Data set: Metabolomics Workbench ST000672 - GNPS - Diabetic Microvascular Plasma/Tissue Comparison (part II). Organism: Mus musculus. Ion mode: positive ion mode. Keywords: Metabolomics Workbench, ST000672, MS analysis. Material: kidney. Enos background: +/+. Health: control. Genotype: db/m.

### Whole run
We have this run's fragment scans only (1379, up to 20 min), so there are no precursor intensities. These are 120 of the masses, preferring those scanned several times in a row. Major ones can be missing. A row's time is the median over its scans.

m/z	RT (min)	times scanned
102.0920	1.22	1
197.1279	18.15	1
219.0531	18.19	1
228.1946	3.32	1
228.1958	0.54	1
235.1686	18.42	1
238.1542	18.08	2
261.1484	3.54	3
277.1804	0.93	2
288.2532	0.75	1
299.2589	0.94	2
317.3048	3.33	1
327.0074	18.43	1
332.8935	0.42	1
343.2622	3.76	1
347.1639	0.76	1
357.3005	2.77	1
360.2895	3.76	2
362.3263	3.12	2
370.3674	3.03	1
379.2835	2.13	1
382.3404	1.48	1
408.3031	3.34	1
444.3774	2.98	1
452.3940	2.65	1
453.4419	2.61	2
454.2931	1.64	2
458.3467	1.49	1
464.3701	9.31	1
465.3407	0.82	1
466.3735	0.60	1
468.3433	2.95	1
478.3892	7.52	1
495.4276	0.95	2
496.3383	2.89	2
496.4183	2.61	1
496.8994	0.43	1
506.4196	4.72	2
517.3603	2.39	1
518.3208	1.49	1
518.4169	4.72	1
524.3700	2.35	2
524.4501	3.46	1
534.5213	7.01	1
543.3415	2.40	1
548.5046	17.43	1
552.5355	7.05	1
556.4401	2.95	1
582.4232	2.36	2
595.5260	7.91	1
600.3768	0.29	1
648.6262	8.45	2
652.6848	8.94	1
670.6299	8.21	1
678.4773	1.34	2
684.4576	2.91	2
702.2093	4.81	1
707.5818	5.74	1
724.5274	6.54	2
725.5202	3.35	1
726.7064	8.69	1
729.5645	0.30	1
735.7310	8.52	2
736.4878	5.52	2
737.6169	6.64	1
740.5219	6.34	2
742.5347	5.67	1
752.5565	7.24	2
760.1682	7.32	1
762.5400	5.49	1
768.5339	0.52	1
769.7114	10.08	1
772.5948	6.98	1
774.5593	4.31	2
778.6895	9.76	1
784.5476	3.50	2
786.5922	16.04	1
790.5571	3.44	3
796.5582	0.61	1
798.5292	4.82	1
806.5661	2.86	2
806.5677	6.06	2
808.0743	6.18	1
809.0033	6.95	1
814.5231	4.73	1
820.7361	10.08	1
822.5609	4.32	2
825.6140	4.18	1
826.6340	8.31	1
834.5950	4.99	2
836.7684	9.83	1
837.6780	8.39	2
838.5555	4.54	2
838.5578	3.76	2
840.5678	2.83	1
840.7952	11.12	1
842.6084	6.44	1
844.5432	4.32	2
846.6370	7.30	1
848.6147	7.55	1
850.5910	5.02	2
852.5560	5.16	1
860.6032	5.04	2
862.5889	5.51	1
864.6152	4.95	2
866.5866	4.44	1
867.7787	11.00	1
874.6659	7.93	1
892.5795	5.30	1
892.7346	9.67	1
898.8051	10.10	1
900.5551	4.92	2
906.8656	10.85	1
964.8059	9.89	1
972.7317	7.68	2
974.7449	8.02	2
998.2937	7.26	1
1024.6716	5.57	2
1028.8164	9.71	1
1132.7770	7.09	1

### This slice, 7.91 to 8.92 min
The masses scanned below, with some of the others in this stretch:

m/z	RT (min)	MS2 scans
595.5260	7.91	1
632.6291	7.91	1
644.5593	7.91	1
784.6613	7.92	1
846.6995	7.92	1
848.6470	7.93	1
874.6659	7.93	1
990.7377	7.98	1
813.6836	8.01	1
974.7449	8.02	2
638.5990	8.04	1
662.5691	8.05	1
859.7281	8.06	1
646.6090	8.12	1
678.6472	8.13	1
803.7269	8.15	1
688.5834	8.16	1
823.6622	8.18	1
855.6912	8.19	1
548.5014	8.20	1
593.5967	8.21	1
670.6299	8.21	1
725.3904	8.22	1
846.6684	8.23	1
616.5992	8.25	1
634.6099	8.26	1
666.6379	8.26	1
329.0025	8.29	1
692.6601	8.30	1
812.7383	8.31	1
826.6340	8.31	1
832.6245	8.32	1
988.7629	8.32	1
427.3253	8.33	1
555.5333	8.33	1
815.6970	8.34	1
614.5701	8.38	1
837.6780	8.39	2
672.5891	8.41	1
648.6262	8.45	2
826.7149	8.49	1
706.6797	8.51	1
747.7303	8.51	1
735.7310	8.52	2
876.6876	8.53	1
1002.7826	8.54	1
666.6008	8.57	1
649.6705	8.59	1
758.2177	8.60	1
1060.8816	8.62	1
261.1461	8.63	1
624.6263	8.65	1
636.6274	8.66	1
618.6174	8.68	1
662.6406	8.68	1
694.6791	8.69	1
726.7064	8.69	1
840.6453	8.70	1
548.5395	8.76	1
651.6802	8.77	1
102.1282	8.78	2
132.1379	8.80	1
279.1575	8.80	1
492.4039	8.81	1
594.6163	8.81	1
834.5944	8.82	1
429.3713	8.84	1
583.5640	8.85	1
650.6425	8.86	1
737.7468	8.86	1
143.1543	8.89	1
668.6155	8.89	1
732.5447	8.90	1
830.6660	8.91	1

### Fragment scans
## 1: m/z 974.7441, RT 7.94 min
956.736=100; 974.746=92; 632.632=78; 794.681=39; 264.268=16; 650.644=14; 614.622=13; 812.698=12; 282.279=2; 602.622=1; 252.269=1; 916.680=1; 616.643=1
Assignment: C54H104NO13+; most likely C54H103NO13 as [M+H]+. No structure assigned. (p = 0.99).
Fragment ions: 974.746: C54H104NO13+ (precursor) | 956.736: C54H102NO12+ (H2O lost) | 812.698: C48H94NO8+ | 794.681: C52H90O5+• | 650.644: C42H84NO3+ | 632.632: C42H82NO2+ | 614.622: C42H80NO+ | 264.268: C18H34N+

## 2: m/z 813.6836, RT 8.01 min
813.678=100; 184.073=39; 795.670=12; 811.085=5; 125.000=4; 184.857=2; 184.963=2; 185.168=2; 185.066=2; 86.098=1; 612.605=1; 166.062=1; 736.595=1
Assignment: SM 42:2;O2, C47H93N2O6P, [M+H]+; sphingomyelin by its class-specific fragments.
Fragment ions: 813.678: C47H94N2O6P+ (precursor) | 795.670: C47H92N2O5P+ (H2O lost) | 125.000: C2H6O4P+

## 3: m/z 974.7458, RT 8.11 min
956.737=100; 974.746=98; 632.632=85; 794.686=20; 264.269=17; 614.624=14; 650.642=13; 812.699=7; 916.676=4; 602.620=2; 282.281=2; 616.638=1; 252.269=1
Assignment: C54H104NO13+; most likely C54H103NO13 as [M+H]+. No structure assigned. (p = 1.00). Class: Sphingolipids.
Fragment ions: 974.746: C54H104NO13+ (precursor) | 956.737: C54H102NO12+ (H2O lost) | 812.699: C48H94NO8+ | 794.686: C48H92NO7+ | 650.642: C42H84NO3+ | 632.632: C42H82NO2+ | 614.624: C42H80NO+ | 264.269: C18H34N+

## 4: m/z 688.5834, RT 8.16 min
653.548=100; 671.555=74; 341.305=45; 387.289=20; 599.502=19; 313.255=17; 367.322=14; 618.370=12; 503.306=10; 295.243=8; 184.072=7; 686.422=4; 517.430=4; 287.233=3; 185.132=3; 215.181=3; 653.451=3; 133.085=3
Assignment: Lipid: DG 18:0_22:5 (C43H74O5, [M+NH4]+).
Fragment ions: 653.548: C43H73O4+ (H2O + NH3 lost) | 599.502: C39H67O4+ (C4H11NO lost) | 387.289: C25H39O3+ | 367.322: C23H43O3+ | 341.305: C21H41O3+ | 313.255: C22H33O+ | 295.243: C22H31+

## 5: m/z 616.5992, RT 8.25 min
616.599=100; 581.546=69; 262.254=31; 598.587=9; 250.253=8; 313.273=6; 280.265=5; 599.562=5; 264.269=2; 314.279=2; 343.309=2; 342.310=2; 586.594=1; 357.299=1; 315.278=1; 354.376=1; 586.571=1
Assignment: Composition C41H78NO2+; not identified further.

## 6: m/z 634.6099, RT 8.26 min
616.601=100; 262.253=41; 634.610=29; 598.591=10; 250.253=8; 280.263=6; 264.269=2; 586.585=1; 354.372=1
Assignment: Composition C41H80NO3+; not identified further. (p = 1.00).
Fragment ions: 634.610: C41H80NO3+ (precursor) | 616.601: C41H78NO2+ (H2O lost) | 598.591: C41H76NO+ (2 H2O lost) | 280.263: C18H34NO+ | 262.253: C18H32N+ | 250.253: C17H32N+

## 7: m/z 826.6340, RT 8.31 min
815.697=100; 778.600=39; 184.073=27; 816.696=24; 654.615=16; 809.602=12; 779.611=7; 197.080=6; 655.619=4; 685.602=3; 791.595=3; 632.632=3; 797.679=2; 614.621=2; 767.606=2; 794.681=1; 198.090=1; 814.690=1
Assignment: Best ion formula, uncertain: C47H89NO8P+. This scan alone may not settle the call. Some main peaks are unassigned, so the spectrum may be mixed.

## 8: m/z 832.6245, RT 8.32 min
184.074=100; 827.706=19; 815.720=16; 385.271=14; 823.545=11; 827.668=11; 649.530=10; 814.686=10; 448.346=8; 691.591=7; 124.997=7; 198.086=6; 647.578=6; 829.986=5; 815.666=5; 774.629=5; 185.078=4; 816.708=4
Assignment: Composition C49H87NO7P+; not identified further. (p = 0.93). Class: Glycerophospholipids. This scan alone may not settle the call.
Fragment ions: 385.271: C18H42O6P+

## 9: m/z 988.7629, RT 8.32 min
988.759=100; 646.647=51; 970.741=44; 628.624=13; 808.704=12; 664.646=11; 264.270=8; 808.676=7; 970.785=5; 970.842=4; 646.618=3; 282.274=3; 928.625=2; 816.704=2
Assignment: Lipid Hex2Cer 43:1;O2 (C55H105NO13, [M+H]+); chains and positions are not fixed. (p = 0.92).
Fragment ions: 988.759: C55H106NO13+ (precursor) | 808.704: C49H94NO7+ | 808.676: C49H92O8+• | 646.647: C43H84NO2+ | 646.618: C42H80NO3+ | 628.624: C39H82NO4+ | 264.270: C18H34N+

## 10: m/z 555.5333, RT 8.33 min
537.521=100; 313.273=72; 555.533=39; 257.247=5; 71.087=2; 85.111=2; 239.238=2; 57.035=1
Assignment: Composition C35H71O4+; not identified further. (p = 1.00). Class: Glycerolipids.
Fragment ions: 555.533: C35H71O4+ (precursor) | 537.521: C35H69O3+ (H2O lost) | 313.273: C19H37O3+ | 257.247: C16H33O2+

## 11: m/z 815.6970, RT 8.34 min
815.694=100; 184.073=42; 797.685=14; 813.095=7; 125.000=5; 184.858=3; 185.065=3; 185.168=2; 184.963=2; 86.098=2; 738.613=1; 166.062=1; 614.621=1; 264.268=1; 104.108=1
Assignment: SM 42:1;O2, C47H95N2O6P, [M+H]+; sphingomyelin by its class-specific fragments. Sum composition; the individual chains are not resolved.
Fragment ions: 815.694: C47H96N2O6P+ (precursor) | 797.685: C47H94N2O5P+ (H2O lost) | 125.000: C2H6O4P+ | 86.098: C5H12N+

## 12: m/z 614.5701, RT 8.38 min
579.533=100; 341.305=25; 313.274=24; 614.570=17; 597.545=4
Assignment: C37H76NO5+; most likely C37H72O5 as [M+NH4]+. No structure assigned. (p = 0.91).
Fragment ions: 614.570: C37H76NO5+ (precursor) | 579.533: C37H71O4+ (H2O + NH3 lost) | 341.305: C21H41O3+ | 313.274: C19H37O3+

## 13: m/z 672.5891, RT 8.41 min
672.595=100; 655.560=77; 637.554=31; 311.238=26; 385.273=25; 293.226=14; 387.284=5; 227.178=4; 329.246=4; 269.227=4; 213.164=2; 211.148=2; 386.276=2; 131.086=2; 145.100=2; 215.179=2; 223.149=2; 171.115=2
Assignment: Composition C43H78NO4+; not identified further.

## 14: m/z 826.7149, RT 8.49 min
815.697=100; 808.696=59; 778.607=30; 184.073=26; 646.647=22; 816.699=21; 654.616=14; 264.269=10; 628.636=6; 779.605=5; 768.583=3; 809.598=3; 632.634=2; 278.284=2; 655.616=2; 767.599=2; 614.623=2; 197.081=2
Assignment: Composition C49H96NO8+; not identified further. This scan alone may not settle the call.

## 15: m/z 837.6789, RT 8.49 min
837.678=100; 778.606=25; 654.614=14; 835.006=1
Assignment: Comes out with scan 11, and together they fit one molecule, C47H95N2O6P, as [M+H]+ there and [M+Na]+ here. Lipid SM 42:1;O2 (C47H95N2O6P, [M+Na]+); chains and positions are not fixed. (p = 0.94).
Fragment ions: 837.678: C47H95N2NaO6P+ (precursor) | 778.606: C44H86NNaO6P+ (C3H9N lost)

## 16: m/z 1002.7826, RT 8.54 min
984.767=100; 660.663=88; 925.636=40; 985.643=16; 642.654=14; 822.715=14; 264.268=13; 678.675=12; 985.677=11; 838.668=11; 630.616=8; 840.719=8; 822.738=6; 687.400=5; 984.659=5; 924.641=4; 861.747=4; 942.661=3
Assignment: C56H108NO13+; most likely C56H107NO13 as [M+H]+. No structure assigned. (p = 0.94). Class: Sphingolipids.
Fragment ions: 984.767: C56H106NO12+ (H2O lost) | 822.738: C54H96NO4+ | 822.715: C50H96NO7+ | 678.675: C44H88NO3+ | 660.663: C44H86NO2+ | 642.654: C44H84NO+ | 630.616: C42H80NO2+ | 264.268: C18H34N+

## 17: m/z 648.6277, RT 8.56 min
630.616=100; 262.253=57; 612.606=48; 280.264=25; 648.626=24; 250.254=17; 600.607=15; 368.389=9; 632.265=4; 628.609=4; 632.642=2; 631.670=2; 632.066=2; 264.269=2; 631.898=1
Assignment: Composition C42H82NO3+; not identified further. (p = 1.00).
Fragment ions: 648.626: C42H82NO3+ (precursor) | 630.616: C42H80NO2+ (H2O lost) | 612.606: C42H78NO+ (2 H2O lost) | 600.607: C41H78NO+ (CH4O2 lost) | 368.389: C24H50NO+ | 280.264: C18H34NO+ | 262.253: C18H32N+ | 250.254: C17H32N+

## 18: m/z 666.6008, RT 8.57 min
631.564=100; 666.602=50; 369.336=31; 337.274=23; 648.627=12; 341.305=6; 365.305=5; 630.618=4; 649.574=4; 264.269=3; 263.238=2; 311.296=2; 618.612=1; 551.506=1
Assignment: The fragments point to diacylglycerol: DG 18:2_20:0, C41H76O5, [M+NH4]+. Double-bond positions are not determined.
Fragment ions: 666.602: C41H80NO5+ (precursor) | 631.564: C41H75O4+ (H2O + NH3 lost) | 369.336: C23H45O3+ | 365.305: C23H41O3+ | 341.305: C21H41O3+ | 337.274: C21H37O3+

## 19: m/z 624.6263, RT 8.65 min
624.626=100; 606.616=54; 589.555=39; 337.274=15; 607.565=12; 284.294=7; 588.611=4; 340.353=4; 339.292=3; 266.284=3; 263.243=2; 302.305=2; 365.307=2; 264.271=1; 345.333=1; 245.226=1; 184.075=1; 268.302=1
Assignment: Tentatively the lipid Cer 40:0;O2 (C40H81NO3, [M+H]+).

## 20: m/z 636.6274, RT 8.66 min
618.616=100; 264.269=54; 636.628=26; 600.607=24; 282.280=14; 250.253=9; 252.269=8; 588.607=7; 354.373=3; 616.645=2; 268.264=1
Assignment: Lipid: Cer 18:1;O2/23:0 (C41H81NO3, [M+H]+). Double-bond positions are not determined.
Fragment ions: 636.628: C41H82NO3+ (precursor) | 618.616: C41H80NO2+ (H2O lost) | 600.607: C41H78NO+ (2 H2O lost) | 588.607: C40H78NO+ (CH4O2 lost) | 282.280: C18H36NO+ | 264.269: C18H34N+ | 252.269: C17H34N+ | 250.253: C17H32N+

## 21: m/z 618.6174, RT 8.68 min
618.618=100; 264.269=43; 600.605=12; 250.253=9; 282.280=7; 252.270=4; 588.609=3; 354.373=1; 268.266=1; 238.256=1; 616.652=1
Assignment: Comes out with scan 20, and together they fit one molecule, C41H81NO3, as [M+H]+ there and [M+H-H2O]+ here. The ion is then C41H80NO2+.
Fragment ions: 618.618: C41H80NO2+ (precursor) | 600.605: C41H78NO+ (H2O lost) | 588.609: C40H78NO+ (CH2O lost) | 282.280: C18H36NO+ | 264.269: C18H34N+ | 252.270: C17H34N+ | 250.253: C17H32N+

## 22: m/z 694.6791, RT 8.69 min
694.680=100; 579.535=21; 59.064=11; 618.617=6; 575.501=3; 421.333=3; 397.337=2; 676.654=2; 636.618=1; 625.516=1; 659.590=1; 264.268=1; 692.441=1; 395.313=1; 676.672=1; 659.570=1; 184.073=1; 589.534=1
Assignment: Reads as inorganic or metal-containing ion. This scan alone may not settle the call. (p = 0.78)

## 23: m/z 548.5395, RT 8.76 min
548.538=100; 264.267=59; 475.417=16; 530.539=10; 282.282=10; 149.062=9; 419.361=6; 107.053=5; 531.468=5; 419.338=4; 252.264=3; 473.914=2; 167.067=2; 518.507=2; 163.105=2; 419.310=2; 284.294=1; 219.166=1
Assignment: Lipid: Cer 18:1;O2/18:0 (C36H71NO3, [M+H-H2O]+).
Fragment ions: 548.538: C36H70NO2+ (precursor) | 264.267: C18H34N+

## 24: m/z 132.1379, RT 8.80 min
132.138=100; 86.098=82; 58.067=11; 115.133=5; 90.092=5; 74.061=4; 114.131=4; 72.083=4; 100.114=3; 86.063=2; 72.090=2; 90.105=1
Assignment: Composition C7H18NO+; not identified further. This scan alone may not settle the call.

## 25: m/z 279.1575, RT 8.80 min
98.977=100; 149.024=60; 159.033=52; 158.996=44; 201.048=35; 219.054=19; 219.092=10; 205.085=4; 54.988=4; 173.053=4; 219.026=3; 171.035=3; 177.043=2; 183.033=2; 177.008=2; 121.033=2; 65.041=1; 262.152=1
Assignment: Likely calcium adduct ion: CaC10H27N2O4+. (p = 0.73)

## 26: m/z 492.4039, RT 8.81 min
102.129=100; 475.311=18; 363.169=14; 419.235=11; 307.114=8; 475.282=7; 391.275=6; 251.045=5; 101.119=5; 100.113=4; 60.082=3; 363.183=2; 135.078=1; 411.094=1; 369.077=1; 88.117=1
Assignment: By mass alone: 102.129 C6H16N+. Tentative formulas, best first: C30H54NO4+, score 0.16.

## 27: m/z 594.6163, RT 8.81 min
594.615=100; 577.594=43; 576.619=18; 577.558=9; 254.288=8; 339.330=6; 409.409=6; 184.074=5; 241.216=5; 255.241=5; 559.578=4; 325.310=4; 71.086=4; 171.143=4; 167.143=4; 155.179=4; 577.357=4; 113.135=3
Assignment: Best ion formula, uncertain: C39H80NO2+.

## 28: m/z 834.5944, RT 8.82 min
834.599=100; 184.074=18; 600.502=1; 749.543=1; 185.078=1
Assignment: C48H85NO8P+; most likely C48H84NO8P as [M+H]+. No structure assigned. (p = 0.82).
Fragment ions: 834.599: C48H85NO8P+ (precursor) | 749.543: C44H78O7P+ (C4H7NO lost) | 600.502: C38H66NO4+

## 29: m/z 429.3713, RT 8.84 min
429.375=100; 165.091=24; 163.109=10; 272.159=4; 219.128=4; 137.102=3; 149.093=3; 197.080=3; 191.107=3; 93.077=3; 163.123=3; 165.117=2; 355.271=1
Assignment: Composition C29H49O2+; not identified further.

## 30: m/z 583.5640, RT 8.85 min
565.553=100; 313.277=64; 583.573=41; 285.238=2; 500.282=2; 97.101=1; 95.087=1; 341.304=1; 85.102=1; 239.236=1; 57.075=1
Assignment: Composition C37H75O4+; not identified further. (p = 1.00).
Fragment ions: 583.573: C37H75O4+ (precursor) | 565.553: C37H73O3+ (H2O lost)

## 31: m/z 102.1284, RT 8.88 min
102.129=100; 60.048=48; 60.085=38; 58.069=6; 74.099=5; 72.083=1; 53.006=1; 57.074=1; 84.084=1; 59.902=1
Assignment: Best ion formula, uncertain: C6H16N+.

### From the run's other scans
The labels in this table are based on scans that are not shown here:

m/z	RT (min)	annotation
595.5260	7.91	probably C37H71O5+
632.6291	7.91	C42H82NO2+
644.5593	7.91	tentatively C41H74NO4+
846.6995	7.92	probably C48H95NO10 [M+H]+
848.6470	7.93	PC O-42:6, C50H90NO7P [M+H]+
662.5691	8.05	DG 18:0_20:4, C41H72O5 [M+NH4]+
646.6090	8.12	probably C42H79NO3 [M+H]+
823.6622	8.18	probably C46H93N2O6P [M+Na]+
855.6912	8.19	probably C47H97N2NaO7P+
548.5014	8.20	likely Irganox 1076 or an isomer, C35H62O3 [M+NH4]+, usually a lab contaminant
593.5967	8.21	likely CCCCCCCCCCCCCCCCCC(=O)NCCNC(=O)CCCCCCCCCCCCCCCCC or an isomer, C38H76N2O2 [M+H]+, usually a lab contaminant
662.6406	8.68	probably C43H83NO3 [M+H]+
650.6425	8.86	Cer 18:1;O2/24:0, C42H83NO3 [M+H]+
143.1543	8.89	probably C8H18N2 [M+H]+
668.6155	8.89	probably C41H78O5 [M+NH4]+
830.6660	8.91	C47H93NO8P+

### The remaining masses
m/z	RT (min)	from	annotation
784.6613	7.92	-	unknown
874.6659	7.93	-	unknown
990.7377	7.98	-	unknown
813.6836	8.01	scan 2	SM 42:2;O2, C47H93N2O6P [M+H]+
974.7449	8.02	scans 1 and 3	probably C54H103NO13 [M+H]+
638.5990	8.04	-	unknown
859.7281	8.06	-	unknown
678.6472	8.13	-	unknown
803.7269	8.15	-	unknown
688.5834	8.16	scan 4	DG 18:0_22:5, C43H74O5 [M+NH4]+
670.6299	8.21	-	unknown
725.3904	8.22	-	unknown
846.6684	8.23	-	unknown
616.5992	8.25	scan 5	probably C41H78NO2+
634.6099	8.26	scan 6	C41H80NO3+
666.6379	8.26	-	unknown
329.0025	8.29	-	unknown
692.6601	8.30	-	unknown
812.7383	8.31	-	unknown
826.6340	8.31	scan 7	tentatively C47H89NO8P+ (the spectrum may be mixed)
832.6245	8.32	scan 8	probably C49H87NO7P+
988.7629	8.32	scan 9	Hex2Cer 43:1;O2, C55H105NO13 [M+H]+
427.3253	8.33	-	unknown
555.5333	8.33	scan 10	C35H71O4+
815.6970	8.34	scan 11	SM 42:1;O2, C47H95N2O6P [M+H]+
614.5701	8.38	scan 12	probably C37H72O5 [M+NH4]+
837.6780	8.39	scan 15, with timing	probably [M+Na]+ of the molecule that gives 815.6970 (SM 42:1;O2)
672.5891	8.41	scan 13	probably C43H78NO4+
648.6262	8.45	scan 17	C42H82NO3+
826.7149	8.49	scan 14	probably C49H96NO8+
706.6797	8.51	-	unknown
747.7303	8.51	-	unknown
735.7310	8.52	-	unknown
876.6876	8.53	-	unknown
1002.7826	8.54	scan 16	probably C56H107NO13 [M+H]+
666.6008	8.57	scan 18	DG 18:2_20:0, C41H76O5 [M+NH4]+
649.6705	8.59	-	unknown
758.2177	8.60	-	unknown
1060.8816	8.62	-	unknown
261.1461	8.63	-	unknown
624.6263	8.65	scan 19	tentatively Cer 40:0;O2, C40H81NO3 [M+H]+
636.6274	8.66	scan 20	Cer 18:1;O2/23:0, C41H81NO3 [M+H]+
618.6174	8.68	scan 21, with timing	probably [M+H-H2O]+ of the molecule that gives 636.6274 (Cer 18:1;O2/23:0)
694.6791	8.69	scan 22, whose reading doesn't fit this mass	unknown
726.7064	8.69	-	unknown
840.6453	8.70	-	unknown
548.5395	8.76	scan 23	Cer 18:1;O2/18:0, C36H71NO3 [M+H-H2O]+
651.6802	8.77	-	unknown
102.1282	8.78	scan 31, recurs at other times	tentatively C6H16N+ (perhaps background, or a peak's tail)
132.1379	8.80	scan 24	probably C7H18NO+
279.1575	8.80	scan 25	probably a calcium adduct ion
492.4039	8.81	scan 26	unknown
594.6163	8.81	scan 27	tentatively C39H80NO2+
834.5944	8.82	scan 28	probably C48H84NO8P [M+H]+
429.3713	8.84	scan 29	probably C29H49O2+
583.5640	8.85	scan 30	C37H75O4+
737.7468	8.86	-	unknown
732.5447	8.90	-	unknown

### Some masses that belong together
- At 8.34 min, 2 masses probably come from one molecule, SM 42:1;O2 (C47H95N2O6P): 815.6970 [M+H]+ and 837.6780 [M+Na]+.
- At 8.66 min, 2 masses probably come from one molecule, Cer 18:1;O2/23:0 (C41H81NO3): 636.6274 [M+H]+ and 618.6174 [M+H-H2O]+.